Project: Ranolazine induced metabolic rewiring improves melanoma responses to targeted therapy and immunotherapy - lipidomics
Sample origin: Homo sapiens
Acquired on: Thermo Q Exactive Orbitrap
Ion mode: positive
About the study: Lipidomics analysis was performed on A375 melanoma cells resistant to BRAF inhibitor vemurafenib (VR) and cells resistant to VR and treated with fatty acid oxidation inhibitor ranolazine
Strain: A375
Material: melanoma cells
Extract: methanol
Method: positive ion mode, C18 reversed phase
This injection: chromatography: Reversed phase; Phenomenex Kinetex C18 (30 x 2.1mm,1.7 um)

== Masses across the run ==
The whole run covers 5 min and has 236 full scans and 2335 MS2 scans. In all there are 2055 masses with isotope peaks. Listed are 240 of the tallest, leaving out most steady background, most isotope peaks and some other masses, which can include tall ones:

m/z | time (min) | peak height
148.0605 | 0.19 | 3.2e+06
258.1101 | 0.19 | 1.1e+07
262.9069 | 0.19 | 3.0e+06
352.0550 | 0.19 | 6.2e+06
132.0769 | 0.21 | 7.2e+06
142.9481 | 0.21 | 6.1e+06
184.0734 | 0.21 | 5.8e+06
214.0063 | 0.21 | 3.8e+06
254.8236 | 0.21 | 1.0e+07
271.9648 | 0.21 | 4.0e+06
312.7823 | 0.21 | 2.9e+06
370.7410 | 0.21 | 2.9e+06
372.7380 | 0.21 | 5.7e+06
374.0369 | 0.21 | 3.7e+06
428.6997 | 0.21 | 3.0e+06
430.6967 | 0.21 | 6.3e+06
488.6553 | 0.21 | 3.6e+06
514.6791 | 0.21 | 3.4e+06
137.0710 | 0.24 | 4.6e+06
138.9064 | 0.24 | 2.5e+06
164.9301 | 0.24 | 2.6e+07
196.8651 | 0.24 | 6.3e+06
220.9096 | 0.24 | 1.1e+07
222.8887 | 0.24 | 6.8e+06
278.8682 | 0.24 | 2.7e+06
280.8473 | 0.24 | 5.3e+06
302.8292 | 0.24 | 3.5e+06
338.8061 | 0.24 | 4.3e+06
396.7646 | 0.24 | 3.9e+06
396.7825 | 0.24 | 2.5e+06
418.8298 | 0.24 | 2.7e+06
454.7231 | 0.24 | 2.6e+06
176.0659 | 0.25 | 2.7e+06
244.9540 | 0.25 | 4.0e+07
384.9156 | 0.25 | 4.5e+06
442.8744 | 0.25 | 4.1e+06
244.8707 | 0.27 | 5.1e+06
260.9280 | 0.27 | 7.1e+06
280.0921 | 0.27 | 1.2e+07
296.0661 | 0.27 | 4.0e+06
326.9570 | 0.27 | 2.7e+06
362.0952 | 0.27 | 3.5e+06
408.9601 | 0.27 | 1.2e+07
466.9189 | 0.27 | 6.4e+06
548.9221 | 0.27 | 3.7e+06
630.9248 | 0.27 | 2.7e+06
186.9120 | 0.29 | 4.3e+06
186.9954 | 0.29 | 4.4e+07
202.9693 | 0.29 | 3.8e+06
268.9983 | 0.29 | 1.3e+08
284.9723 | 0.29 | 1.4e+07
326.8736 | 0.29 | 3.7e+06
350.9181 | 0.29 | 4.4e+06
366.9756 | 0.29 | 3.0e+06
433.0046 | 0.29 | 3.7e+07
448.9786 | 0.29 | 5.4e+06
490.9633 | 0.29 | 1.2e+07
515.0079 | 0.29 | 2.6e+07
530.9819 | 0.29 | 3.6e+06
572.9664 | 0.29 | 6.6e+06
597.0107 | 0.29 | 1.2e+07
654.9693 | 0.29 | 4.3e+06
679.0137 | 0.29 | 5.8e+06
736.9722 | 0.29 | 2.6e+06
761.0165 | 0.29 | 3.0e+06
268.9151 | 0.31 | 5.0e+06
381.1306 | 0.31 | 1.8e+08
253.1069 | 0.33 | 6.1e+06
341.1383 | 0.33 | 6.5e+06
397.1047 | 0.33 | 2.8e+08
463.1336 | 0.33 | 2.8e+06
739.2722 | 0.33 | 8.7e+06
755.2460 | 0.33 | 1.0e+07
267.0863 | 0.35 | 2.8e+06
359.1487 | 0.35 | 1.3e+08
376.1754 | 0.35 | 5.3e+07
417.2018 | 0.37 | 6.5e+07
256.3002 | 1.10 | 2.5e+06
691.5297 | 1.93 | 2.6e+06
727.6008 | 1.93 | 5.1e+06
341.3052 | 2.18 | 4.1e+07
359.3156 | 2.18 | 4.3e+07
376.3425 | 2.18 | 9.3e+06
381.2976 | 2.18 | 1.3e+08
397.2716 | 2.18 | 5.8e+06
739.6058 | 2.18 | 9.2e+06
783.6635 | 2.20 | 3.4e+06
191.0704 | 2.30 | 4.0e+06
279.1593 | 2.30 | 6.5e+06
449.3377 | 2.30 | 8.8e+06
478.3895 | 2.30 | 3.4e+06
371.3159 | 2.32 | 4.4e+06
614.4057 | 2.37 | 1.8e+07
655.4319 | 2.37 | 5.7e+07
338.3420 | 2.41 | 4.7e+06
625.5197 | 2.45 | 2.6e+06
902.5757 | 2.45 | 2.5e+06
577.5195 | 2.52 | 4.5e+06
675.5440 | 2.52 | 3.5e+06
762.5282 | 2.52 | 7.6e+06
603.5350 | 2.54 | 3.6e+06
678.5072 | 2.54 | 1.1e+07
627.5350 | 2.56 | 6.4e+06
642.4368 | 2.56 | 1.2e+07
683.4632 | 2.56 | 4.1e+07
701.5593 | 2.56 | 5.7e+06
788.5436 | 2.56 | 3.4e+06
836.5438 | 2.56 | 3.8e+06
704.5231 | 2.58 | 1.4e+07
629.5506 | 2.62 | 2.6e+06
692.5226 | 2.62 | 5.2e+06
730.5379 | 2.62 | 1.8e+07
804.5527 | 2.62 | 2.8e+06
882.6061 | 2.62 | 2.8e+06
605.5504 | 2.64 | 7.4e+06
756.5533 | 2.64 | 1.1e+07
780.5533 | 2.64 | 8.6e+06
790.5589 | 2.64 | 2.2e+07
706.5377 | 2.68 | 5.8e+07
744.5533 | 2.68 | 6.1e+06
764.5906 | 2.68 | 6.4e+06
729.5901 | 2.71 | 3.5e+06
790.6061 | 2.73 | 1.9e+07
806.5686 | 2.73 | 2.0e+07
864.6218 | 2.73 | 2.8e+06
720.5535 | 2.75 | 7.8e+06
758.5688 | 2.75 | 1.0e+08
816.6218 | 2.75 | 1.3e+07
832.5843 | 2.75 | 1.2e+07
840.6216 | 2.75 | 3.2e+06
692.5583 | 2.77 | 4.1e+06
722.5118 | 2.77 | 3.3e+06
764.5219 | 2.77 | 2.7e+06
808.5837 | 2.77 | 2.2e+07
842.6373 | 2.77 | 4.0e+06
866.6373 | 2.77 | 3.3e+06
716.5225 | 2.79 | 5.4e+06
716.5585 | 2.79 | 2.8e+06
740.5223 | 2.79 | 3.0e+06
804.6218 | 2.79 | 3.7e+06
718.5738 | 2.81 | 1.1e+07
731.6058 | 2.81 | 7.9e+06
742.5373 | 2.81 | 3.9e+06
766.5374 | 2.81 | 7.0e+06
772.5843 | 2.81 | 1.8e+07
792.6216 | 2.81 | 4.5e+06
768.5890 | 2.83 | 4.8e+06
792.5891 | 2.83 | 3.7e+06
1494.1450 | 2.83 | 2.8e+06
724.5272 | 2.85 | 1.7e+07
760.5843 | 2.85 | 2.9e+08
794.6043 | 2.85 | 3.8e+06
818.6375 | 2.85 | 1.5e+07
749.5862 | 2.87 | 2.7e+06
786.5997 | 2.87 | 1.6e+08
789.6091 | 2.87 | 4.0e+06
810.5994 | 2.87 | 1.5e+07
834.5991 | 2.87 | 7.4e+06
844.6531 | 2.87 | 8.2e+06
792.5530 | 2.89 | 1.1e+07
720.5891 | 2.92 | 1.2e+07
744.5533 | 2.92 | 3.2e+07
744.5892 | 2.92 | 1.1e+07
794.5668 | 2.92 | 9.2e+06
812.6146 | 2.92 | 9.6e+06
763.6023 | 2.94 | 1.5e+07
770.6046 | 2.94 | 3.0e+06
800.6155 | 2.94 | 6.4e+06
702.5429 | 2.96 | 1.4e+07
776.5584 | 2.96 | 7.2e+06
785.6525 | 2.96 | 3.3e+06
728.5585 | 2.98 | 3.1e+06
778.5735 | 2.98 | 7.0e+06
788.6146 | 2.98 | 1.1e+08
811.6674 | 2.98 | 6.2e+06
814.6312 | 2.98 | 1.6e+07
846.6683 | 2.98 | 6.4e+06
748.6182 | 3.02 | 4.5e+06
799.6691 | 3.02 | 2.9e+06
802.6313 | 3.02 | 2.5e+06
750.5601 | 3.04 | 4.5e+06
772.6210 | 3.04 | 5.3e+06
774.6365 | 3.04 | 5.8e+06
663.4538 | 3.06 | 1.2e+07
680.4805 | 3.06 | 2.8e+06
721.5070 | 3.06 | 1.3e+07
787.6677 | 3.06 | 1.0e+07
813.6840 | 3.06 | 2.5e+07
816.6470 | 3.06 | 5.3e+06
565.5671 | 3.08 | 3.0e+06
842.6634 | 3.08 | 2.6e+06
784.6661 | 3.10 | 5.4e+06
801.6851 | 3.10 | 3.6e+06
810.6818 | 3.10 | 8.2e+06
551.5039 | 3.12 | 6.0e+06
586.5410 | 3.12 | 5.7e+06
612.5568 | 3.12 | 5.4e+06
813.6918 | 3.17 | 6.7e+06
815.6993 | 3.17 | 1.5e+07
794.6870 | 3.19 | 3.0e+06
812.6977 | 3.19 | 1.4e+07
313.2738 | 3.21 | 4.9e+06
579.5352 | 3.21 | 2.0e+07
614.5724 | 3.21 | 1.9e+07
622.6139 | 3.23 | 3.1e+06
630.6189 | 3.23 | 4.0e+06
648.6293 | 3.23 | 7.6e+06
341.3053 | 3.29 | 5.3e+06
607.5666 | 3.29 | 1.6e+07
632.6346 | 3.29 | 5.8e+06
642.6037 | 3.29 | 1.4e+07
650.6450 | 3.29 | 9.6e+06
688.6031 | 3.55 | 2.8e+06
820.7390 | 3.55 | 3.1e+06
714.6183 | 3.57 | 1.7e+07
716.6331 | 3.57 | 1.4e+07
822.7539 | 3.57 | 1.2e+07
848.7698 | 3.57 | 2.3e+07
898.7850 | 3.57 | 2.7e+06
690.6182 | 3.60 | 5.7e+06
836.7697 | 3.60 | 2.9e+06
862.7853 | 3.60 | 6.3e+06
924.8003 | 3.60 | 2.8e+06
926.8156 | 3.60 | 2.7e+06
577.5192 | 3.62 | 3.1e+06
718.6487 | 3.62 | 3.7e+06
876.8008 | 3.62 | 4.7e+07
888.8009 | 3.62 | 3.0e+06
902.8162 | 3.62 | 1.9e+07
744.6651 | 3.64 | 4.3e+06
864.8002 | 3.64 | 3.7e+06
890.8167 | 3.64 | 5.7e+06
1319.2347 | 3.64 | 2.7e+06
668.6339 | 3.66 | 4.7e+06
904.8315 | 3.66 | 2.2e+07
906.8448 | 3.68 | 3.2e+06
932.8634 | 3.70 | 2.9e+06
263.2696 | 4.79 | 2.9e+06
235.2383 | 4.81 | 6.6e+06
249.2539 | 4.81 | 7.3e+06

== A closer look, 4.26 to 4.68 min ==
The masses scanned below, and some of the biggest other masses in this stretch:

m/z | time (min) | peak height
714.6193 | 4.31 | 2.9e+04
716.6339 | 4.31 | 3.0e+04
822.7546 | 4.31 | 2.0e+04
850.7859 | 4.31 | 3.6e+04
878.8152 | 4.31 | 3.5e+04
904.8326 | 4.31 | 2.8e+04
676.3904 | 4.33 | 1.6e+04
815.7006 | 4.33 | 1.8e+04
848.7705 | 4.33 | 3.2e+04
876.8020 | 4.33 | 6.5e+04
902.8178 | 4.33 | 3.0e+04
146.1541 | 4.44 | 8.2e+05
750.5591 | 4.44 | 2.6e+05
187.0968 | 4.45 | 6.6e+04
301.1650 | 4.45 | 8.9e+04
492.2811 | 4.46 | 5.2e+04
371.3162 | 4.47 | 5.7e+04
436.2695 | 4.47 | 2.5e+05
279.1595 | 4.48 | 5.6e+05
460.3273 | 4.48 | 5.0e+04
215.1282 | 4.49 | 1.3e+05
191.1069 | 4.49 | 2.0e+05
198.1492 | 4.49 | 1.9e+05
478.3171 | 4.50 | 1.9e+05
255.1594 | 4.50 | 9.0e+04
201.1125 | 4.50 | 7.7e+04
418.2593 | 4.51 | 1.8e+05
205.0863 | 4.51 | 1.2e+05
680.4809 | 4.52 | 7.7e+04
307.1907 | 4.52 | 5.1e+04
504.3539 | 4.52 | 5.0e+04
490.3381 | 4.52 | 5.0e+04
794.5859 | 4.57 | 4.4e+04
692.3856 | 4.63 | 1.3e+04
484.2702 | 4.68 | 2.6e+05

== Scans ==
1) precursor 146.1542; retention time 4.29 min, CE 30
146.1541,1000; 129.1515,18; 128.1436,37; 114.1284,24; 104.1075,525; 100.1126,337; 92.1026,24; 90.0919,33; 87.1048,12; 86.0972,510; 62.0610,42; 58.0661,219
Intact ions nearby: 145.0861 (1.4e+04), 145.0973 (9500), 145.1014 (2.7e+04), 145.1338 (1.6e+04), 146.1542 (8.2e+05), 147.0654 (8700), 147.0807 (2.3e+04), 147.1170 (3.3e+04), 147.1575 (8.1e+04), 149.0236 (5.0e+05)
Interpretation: Ion C8H20NO+, likely [M+H]+ of C8H19NO; structure open. Likely class: Organonitrogen compounds.
Ranked candidates for C8H19NO [M+H]+: N-ethyl-N-propylpropan-1-amine oxide, CCC[N+]([O-])(CC)CCC (31%); CCCC[N+](C)([O-])CCC (in silico) (6%); other (63%)
Assigned peaks: 58.0661: C3H8N+ (loss of C5H12O); 62.0610: C2H8NO+ (loss of C6H12); 86.0972: C5H12N+ (loss of C3H8O); 90.0919: C4H12NO+ (loss of C4H8); 100.1126: C6H14N+ (loss of C2H6O); 104.1075: C5H14NO+ (loss of C3H6); 114.1284: C7H16N+ (loss of CH4O); 128.1436: C8H18N+ (loss of H2O); 146.1541: C8H20NO+ (precursor)

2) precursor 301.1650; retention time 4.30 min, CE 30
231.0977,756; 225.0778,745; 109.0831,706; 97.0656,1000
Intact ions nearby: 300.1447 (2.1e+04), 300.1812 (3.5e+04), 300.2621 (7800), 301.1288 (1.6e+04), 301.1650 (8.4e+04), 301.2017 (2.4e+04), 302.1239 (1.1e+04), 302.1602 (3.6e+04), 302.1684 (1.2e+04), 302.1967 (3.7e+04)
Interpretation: Best ion formula, uncertain: C15H25O6+. This ion alone may not settle the call. Much of the strong signal is not assigned to this ion.

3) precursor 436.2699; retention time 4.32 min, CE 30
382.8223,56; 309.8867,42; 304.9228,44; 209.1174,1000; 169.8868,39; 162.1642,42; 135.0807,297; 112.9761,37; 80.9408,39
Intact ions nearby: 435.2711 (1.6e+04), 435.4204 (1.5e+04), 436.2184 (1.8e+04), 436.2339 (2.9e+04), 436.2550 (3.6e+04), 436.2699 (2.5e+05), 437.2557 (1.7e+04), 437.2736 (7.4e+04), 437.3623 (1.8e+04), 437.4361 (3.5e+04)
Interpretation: Best ion formula, uncertain: C24H38NO6+.

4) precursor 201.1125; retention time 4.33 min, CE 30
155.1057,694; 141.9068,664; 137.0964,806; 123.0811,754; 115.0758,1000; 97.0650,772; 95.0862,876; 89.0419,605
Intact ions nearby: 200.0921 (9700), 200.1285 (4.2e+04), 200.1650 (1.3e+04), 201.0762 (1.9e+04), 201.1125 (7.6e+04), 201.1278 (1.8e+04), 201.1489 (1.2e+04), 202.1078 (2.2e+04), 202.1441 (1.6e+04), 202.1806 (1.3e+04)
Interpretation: The ion is C10H17O4+.
Ranked candidates for C10H16O4 [M+H]+: CC12CCC3(C)C(C)(OOC3(C)O1)O2 (13%); 4-propan-2-ylideneheptanedioic acid, CC(C)=C(CCC(=O)O)CCC(=O)O (7%); CCC1OC(=O)C2(C)OC(C)(C)OC12 (4%); other (76%)
Assigned peaks: 95.0862: C7H11+; 97.0650: C6H9O+; 115.0758: C6H11O2+ (loss of C4H6O2); 123.0811: C8H11O+ (loss of C2H6O3); 137.0964: C9H13O+ (loss of CH2O2 + H2O)

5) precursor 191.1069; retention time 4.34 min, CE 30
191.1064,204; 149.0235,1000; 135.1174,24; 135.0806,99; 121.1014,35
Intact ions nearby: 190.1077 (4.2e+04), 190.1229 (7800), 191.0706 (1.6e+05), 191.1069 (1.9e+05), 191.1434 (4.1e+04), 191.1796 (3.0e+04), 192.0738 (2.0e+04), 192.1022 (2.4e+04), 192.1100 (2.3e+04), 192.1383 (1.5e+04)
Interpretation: The ion is C12H15O2+. This ion alone may not settle the call. Much of the strong signal is not assigned to this ion. The spectrum may be mixed.

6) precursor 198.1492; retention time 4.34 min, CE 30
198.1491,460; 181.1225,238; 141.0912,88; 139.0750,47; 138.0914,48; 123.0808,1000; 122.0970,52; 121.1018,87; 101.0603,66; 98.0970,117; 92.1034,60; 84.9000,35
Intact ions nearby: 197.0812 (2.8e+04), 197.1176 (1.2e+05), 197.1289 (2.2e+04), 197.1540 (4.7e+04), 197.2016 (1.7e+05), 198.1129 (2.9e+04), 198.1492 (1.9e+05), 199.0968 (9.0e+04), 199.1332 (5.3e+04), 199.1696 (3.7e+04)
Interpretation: Ion C11H20NO2+, likely [M+H]+ of C11H19NO2; structure open.
Assigned peaks: 98.0970: C6H12N+; 101.0603: C5H9O2+ (loss of C6H11N); 121.1018: C9H13+ (loss of C2H7NO2); 122.0970: C8H12N+ (loss of C3H8O2); 123.0808: C8H11O+ (loss of C3H9NO); 138.0914: C8H12NO+ (loss of C3H8O); 141.0912: C8H13O2+ (loss of C3H7N); 181.1225: C11H17O2+ (loss of NH3); 198.1491: C11H20NO2+ (precursor)

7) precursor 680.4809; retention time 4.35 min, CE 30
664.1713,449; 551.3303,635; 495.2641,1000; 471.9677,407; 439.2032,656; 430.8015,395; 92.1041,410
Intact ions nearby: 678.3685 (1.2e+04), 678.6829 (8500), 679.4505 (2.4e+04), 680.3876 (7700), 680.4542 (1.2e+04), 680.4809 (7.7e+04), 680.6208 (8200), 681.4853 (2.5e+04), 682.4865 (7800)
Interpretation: The ion is C42H67NO4P+. This ion alone may not settle the call.

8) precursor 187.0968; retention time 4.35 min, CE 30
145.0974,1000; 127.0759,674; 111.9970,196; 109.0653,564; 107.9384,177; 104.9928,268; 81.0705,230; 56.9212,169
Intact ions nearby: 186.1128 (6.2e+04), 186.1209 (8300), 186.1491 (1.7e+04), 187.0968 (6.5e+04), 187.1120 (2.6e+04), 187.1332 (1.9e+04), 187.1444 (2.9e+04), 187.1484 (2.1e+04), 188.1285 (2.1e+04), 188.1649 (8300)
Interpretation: The ion is C9H15O4+. This ion alone may not settle the call. The spectrum may be mixed.

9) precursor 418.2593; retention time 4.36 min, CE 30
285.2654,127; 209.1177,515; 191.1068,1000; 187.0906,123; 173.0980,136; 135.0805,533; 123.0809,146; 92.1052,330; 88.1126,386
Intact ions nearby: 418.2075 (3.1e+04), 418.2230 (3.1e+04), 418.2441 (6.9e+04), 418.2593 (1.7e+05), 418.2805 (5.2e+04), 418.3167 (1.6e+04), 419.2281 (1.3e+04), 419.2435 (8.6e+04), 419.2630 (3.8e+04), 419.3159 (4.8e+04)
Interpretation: Best ion formula, uncertain: C24H36NO5+. Likely class: Benzene and substituted derivatives. This scan alone may not settle the call. The spectrum may be mixed.
Assigned peaks: 123.0809: C8H11O+; 135.0805: C9H11O+; 173.0980: C12H13O+; 191.1068: C12H15O2+; 209.1177: C12H17O3+

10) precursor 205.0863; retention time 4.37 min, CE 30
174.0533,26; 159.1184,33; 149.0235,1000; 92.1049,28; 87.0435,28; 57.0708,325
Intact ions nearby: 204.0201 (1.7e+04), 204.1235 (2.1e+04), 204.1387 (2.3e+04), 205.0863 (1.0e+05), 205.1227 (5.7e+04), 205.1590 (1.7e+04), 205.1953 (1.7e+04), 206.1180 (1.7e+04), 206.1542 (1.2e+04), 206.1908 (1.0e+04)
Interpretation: Tentatively Monobutyl phthalate, CCCCOC(=O)c1ccccc1C(=O)O (C12H14O4, [M+H-H2O]+). The spectrum may be mixed.
Ranked candidates for C12H14O4 [M+H-H2O]+: Monobutyl phthalate, CCCCOC(=O)c1ccccc1C(=O)O (52%); other (48%)
Assigned peaks: 57.0708: C4H9+; 149.0235: C8H5O3+ (loss of C4H8)

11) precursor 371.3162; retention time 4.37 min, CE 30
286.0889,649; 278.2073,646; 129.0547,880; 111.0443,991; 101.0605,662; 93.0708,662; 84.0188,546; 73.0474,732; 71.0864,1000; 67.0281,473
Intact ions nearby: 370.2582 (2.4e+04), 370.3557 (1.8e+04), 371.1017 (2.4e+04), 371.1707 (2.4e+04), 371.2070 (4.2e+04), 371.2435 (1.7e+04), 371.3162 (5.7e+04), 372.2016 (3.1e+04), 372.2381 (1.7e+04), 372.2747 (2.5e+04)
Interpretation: The ion is C22H43O4+.
Assigned peaks: 71.0864: C5H11+; 93.0708: C7H9+; 101.0605: C5H9O2+; 111.0443: C6H7O2+; 129.0547: C6H9O3+

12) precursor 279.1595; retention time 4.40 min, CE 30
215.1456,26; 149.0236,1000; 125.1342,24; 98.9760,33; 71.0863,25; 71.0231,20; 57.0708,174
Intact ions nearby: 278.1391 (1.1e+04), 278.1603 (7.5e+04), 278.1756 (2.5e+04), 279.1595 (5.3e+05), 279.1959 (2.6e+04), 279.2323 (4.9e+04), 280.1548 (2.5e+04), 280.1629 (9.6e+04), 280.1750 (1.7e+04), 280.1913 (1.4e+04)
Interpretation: Tentatively MEHP, CCCCC(CC)COC(=O)c1ccccc1C(=O)O (C16H22O4, [M+H]+). Likely class: Benzene and substituted derivatives.
Ranked candidates for C16H22O4 [M+H]+: MEHP, CCCCC(CC)COC(=O)c1ccccc1C(=O)O (54%); Dibutyl phthalate, CCCCOC(=O)c1ccccc1C(=O)OCCCC (8%); Octyl hydrogen phthalate, CCCCCCCCOC(=O)c1ccccc1C(=O)O (6%); Diisobutyl phthalate, CC(C)COC(=O)c1ccccc1C(=O)OCC(C)C (4%); other (28%)
Assigned peaks: 57.0708: C4H9+; 149.0236: C8H5O3+

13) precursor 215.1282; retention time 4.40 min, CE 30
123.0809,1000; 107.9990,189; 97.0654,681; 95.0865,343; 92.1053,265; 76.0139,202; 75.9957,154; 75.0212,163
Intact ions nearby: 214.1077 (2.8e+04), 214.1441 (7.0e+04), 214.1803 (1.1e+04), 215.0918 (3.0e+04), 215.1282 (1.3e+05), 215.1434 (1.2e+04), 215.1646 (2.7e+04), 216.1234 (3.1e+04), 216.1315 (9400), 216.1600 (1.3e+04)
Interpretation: Best ion formula, uncertain: C11H19O4+.
Assigned peaks: 95.0865: C7H11+; 97.0654: C6H9O+; 123.0809: C8H11O+ (loss of C3H8O3)

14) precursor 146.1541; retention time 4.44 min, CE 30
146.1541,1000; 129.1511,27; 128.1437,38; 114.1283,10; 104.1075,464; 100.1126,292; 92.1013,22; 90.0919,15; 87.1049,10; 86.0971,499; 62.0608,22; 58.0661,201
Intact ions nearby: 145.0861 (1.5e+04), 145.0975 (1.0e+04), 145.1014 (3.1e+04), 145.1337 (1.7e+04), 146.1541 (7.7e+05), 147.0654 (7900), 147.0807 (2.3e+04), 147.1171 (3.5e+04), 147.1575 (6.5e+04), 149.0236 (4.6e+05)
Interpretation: Ion C8H20NO+, likely [M+H]+ of C8H19NO; structure open.
Ranked candidates for C8H19NO [M+H]+: N-ethyl-N-propylpropan-1-amine oxide, CCC[N+]([O-])(CC)CCC (31%); CCCC[N+](C)([O-])CCC (in silico) (6%); other (63%)
Assigned peaks: 58.0661: C3H8N+ (loss of C5H12O); 62.0608: C2H8NO+ (loss of C6H12); 86.0971: C5H12N+ (loss of C3H8O); 100.1126: C6H14N+ (loss of C2H6O); 104.1075: C5H14NO+ (loss of C3H6); 128.1437: C8H18N+ (loss of H2O); 146.1541: C8H20NO+ (precursor)

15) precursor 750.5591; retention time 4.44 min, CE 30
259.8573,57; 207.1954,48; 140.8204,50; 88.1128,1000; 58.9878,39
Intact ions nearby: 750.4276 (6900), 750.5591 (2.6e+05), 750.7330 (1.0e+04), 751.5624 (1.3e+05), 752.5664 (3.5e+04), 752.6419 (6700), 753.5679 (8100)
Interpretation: Small ions: 88.1128 C5H14N+. Formula candidates: C47H77NO4P+ 0.10. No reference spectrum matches.

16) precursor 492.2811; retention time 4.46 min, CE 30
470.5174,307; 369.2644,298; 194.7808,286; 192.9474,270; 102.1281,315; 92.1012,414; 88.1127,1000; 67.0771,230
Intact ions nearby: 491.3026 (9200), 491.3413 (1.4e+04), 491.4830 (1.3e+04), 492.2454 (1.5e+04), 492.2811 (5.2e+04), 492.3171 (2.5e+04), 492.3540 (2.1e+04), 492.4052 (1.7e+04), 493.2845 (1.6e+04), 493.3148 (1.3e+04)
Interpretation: Small ions: 102.1281 C6H16N+, 88.1127 C5H14N+. Formula: undetermined. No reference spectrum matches. The spectrum may be mixed.

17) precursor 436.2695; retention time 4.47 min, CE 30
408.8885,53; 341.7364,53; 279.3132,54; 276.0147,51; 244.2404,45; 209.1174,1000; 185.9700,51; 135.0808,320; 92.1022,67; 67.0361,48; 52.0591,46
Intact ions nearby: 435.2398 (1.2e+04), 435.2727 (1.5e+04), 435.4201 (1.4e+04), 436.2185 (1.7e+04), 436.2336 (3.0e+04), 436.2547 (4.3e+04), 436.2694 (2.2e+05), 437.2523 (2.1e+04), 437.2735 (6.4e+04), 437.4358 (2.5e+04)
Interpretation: Best ion formula, uncertain: C24H38NO6+. This ion alone may not settle the call.

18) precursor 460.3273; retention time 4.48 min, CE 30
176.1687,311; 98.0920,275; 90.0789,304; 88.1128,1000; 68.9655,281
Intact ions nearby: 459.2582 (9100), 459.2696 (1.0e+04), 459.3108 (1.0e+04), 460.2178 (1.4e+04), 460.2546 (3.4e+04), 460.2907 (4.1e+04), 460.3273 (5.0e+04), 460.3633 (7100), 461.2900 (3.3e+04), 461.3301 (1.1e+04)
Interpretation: Best ion formula, uncertain: C24H46NO7+. Much of the strong signal is not assigned to this ion. The spectrum may be mixed.

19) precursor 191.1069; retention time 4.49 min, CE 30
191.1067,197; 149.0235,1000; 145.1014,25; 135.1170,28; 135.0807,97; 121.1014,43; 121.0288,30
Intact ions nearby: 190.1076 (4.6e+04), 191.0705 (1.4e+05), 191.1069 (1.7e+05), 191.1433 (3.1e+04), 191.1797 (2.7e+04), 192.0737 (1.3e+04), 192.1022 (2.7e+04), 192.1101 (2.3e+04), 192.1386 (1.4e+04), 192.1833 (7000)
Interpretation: The ion is C12H15O2+. This ion alone may not settle the call. Much of the strong signal is not assigned to this ion. The spectrum may be mixed.

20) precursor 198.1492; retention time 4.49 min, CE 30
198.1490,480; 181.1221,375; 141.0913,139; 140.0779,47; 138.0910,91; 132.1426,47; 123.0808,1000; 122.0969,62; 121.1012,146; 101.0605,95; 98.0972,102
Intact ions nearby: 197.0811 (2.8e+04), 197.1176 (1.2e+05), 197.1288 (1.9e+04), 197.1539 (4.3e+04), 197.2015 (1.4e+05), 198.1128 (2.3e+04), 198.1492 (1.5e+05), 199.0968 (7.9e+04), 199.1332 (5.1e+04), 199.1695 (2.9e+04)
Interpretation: Ion C11H20NO2+, likely [M+H]+ of C11H19NO2; structure open.
Assigned peaks: 98.0972: C6H12N+; 101.0605: C5H9O2+ (loss of C6H11N); 121.1012: C9H13+ (loss of C2H7NO2); 122.0969: C8H12N+ (loss of C3H8O2); 123.0808: C8H11O+ (loss of C3H9NO); 141.0913: C8H13O2+ (loss of C3H7N); 198.1490: C11H20NO2+ (precursor)

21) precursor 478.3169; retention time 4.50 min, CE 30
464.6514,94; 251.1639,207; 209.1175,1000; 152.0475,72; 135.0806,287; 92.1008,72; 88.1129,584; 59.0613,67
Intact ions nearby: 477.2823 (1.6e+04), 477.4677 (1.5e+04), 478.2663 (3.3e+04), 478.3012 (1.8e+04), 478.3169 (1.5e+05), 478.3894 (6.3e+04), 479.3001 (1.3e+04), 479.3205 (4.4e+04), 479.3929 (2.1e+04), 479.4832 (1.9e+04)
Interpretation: Best ion formula, uncertain: C27H44NO6+. Likely class: Benzene and substituted derivatives.
Assigned peaks: 135.0806: C9H11O+; 209.1175: C12H17O3+

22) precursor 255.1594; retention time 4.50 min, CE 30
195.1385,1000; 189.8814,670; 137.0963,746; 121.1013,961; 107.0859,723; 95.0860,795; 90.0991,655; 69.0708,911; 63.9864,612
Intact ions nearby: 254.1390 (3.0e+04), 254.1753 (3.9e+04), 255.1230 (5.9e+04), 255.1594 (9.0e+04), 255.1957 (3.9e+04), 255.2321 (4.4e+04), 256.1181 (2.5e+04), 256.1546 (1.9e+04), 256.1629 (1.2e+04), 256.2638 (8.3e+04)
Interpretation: The ion is C14H23O4+.
Ranked candidates for C14H22O4 [M+H]+: CCC1(C(C)C)OC(=O)C(=C(C)OC(C)=O)C1C (9%); 10-acetyloxy-4,8-dimethyldeca-3,8-dienoic acid, CC(=O)OCC=C(C)CCCC(C)=CCC(=O)O (4%); CC(=O)OC1(C)CCC(C2(C)CCC(=O)O2)C1C (in silico) (4%); other (83%)
Assigned peaks: 69.0708: C5H9+; 95.0860: C7H11+; 107.0859: C8H11+; 121.1013: C9H13+; 137.0963: C9H13O+; 195.1385: C12H19O2+ (loss of C2H4O2)

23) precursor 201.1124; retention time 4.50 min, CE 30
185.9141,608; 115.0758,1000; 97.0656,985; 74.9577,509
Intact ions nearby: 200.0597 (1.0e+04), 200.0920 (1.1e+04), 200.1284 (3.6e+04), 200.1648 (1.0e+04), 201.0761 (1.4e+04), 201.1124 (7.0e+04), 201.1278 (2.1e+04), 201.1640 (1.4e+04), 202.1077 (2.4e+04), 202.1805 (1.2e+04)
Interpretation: Best ion formula, uncertain: C10H17O4+. The spectrum may be mixed.
Ranked candidates for C10H16O4 [M+H]+: O-Isocrotonyl-3-hydroxyhexanoic acid, CC=CC(=O)OC(CCC)CC(=O)O (7%); O-(Z)-2-Hexenoyl-3-hydroxybutyric acid, CCCC=CC(=O)OC(C)CC(=O)O (4%); other (89%)
Assigned peaks: 97.0656: C6H9O+; 115.0758: C6H11O2+ (loss of C4H6O2)

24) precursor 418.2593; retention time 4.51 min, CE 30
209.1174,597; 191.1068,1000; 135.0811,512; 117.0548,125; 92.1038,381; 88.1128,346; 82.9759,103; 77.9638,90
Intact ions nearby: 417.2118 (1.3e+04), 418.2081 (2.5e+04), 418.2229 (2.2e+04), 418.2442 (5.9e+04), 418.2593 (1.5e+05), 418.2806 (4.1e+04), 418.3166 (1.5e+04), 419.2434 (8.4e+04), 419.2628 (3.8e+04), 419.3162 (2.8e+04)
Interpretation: The ion is C24H36NO5+. Likely class: Benzene and substituted derivatives.
Assigned peaks: 117.0548: C5H9O3+; 135.0811: C9H11O+; 191.1068: C12H15O2+

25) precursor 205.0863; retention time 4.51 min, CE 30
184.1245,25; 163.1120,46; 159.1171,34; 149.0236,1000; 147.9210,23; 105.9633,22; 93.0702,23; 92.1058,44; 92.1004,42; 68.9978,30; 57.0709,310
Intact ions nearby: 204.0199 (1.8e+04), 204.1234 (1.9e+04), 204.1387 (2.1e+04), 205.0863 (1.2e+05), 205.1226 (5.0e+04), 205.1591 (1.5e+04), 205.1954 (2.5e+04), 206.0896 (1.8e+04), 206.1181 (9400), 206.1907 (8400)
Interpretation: The ion is C12H13O3+.
Ranked candidates for C12H14O4 [M+H-H2O]+: Diethyl phthalate, CCOC(=O)c1ccccc1C(=O)OCC (19%); Monobutyl phthalate, CCCCOC(=O)c1ccccc1C(=O)O (12%); other (69%)
Assigned peaks: 57.0709: C4H9+; 149.0236: C8H5O3+ (loss of C4H8)

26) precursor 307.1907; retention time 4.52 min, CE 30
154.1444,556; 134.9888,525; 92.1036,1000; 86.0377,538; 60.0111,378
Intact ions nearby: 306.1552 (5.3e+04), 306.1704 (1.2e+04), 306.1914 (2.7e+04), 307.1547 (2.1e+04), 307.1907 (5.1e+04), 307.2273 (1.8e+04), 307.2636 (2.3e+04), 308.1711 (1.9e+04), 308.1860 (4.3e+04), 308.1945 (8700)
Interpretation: Best ion formula, uncertain: C18H27O4+. This scan alone may not settle the call. Much of the strong signal is not assigned to this ion. The spectrum may be mixed.

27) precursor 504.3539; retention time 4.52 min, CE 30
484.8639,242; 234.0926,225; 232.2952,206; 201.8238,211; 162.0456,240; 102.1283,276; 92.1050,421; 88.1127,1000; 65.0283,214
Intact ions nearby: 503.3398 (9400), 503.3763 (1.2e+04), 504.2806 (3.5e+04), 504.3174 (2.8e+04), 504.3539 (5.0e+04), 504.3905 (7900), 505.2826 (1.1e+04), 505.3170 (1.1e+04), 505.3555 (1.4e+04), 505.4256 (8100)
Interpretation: Small ions: 102.1283 C6H16N+, 88.1127 C5H14N+. Formula: undetermined. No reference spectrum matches. The spectrum may be mixed.

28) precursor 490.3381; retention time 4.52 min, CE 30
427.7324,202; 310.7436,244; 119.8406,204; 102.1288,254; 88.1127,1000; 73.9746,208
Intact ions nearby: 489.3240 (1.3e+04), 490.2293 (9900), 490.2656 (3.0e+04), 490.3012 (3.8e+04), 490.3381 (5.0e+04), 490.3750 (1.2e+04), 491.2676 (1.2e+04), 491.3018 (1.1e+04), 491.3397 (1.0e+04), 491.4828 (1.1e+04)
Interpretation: Small ions: 102.1288 C6H16N+, 88.1127 C5H14N+. Formula candidates: C25H48NO8+ 0.19. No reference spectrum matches. The spectrum may be mixed.

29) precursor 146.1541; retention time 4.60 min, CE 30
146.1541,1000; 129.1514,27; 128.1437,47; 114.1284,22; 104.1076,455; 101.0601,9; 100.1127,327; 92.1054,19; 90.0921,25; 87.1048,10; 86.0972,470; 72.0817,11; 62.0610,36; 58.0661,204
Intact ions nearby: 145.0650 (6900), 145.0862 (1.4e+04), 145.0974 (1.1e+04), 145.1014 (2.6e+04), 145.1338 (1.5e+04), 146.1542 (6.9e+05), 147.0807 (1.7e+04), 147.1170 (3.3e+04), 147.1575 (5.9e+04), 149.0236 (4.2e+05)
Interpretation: Ion C8H20NO+, likely [M+H]+ of C8H19NO; structure open.
Ranked candidates for C8H19NO [M+H]+: N-ethyl-N-propylpropan-1-amine oxide, CCC[N+]([O-])(CC)CCC (31%); CCCC[N+](C)([O-])CCC (in silico) (6%); other (63%)
Assigned peaks: 58.0661: C3H8N+ (loss of C5H12O); 62.0610: C2H8NO+ (loss of C6H12); 86.0972: C5H12N+ (loss of C3H8O); 90.0921: C4H12NO+ (loss of C4H8); 100.1127: C6H14N+ (loss of C2H6O); 104.1076: C5H14NO+ (loss of C3H6); 114.1284: C7H16N+ (loss of CH4O); 128.1437: C8H18N+ (loss of H2O); 146.1541: C8H20NO+ (precursor)

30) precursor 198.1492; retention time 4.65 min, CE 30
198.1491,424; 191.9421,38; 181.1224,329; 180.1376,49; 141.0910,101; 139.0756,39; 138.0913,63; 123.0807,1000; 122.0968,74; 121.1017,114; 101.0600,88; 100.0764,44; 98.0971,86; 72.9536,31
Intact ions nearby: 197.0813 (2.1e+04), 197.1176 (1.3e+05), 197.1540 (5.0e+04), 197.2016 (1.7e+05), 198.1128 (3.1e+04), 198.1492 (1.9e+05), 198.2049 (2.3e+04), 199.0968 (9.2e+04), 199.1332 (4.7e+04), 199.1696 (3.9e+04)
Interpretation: The ion is C11H20NO2+.
Assigned peaks: 98.0971: C6H12N+; 100.0764: C5H10NO+ (loss of C6H10O); 101.0600: C5H9O2+ (loss of C6H11N); 121.1017: C9H13+ (loss of C2H7NO2); 122.0968: C8H12N+ (loss of C3H8O2); 123.0807: C8H11O+ (loss of C3H9NO); 138.0913: C8H12NO+ (loss of C3H8O); 141.0910: C8H13O2+ (loss of C3H7N); 181.1224: C11H17O2+ (loss of NH3); 198.1491: C11H20NO2+ (precursor)

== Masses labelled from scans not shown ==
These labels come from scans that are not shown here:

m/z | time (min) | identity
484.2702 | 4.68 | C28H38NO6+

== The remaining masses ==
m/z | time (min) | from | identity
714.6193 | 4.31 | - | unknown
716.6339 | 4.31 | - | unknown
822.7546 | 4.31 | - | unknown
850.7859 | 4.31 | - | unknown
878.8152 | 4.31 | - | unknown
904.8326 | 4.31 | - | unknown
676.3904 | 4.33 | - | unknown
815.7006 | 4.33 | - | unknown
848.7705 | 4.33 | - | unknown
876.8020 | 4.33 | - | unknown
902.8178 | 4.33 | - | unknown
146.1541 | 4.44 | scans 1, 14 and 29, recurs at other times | probably C8H19NO [M+H]+ (perhaps background, or a peak's tail)
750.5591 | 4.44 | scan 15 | unknown
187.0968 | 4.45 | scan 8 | probably C9H15O4+ (the spectrum may be mixed)
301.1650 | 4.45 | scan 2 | tentatively C15H25O6+ (the spectrum may be mixed)
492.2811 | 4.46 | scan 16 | unknown
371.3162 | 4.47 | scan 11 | C22H43O4+
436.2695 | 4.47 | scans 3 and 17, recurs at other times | tentatively C24H38NO6+ (perhaps background, or a peak's tail)
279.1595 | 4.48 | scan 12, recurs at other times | tentatively MEHP, C16H22O4 [M+H]+, usually a lab contaminant (perhaps background, or a peak's tail)
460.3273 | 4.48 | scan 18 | tentatively C24H46NO7+ (the spectrum may be mixed)
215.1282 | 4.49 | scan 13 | tentatively C11H19O4+
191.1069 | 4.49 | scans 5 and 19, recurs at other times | probably C12H15O2+ (the spectrum may be mixed) (perhaps background, or a peak's tail)
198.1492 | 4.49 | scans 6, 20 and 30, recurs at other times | probably C11H19NO2 [M+H]+ (perhaps background, or a peak's tail)
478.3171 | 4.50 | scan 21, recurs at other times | tentatively C27H44NO6+ (perhaps background, or a peak's tail)
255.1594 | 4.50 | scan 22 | C14H23O4+
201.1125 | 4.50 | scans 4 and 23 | C10H17O4+
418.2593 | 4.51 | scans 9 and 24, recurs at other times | tentatively C24H36NO5+ (the spectrum may be mixed) (perhaps background, or a peak's tail)
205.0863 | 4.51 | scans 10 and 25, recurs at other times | tentatively Monobutyl phthalate, C12H14O4 [M+H-H2O]+ (the spectrum may be mixed), usually a lab contaminant (perhaps background, or a peak's tail)
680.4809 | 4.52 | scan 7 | probably C42H67NO4P+
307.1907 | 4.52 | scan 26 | tentatively C18H27O4+ (the spectrum may be mixed)
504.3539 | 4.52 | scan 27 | unknown
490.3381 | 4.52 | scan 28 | unknown
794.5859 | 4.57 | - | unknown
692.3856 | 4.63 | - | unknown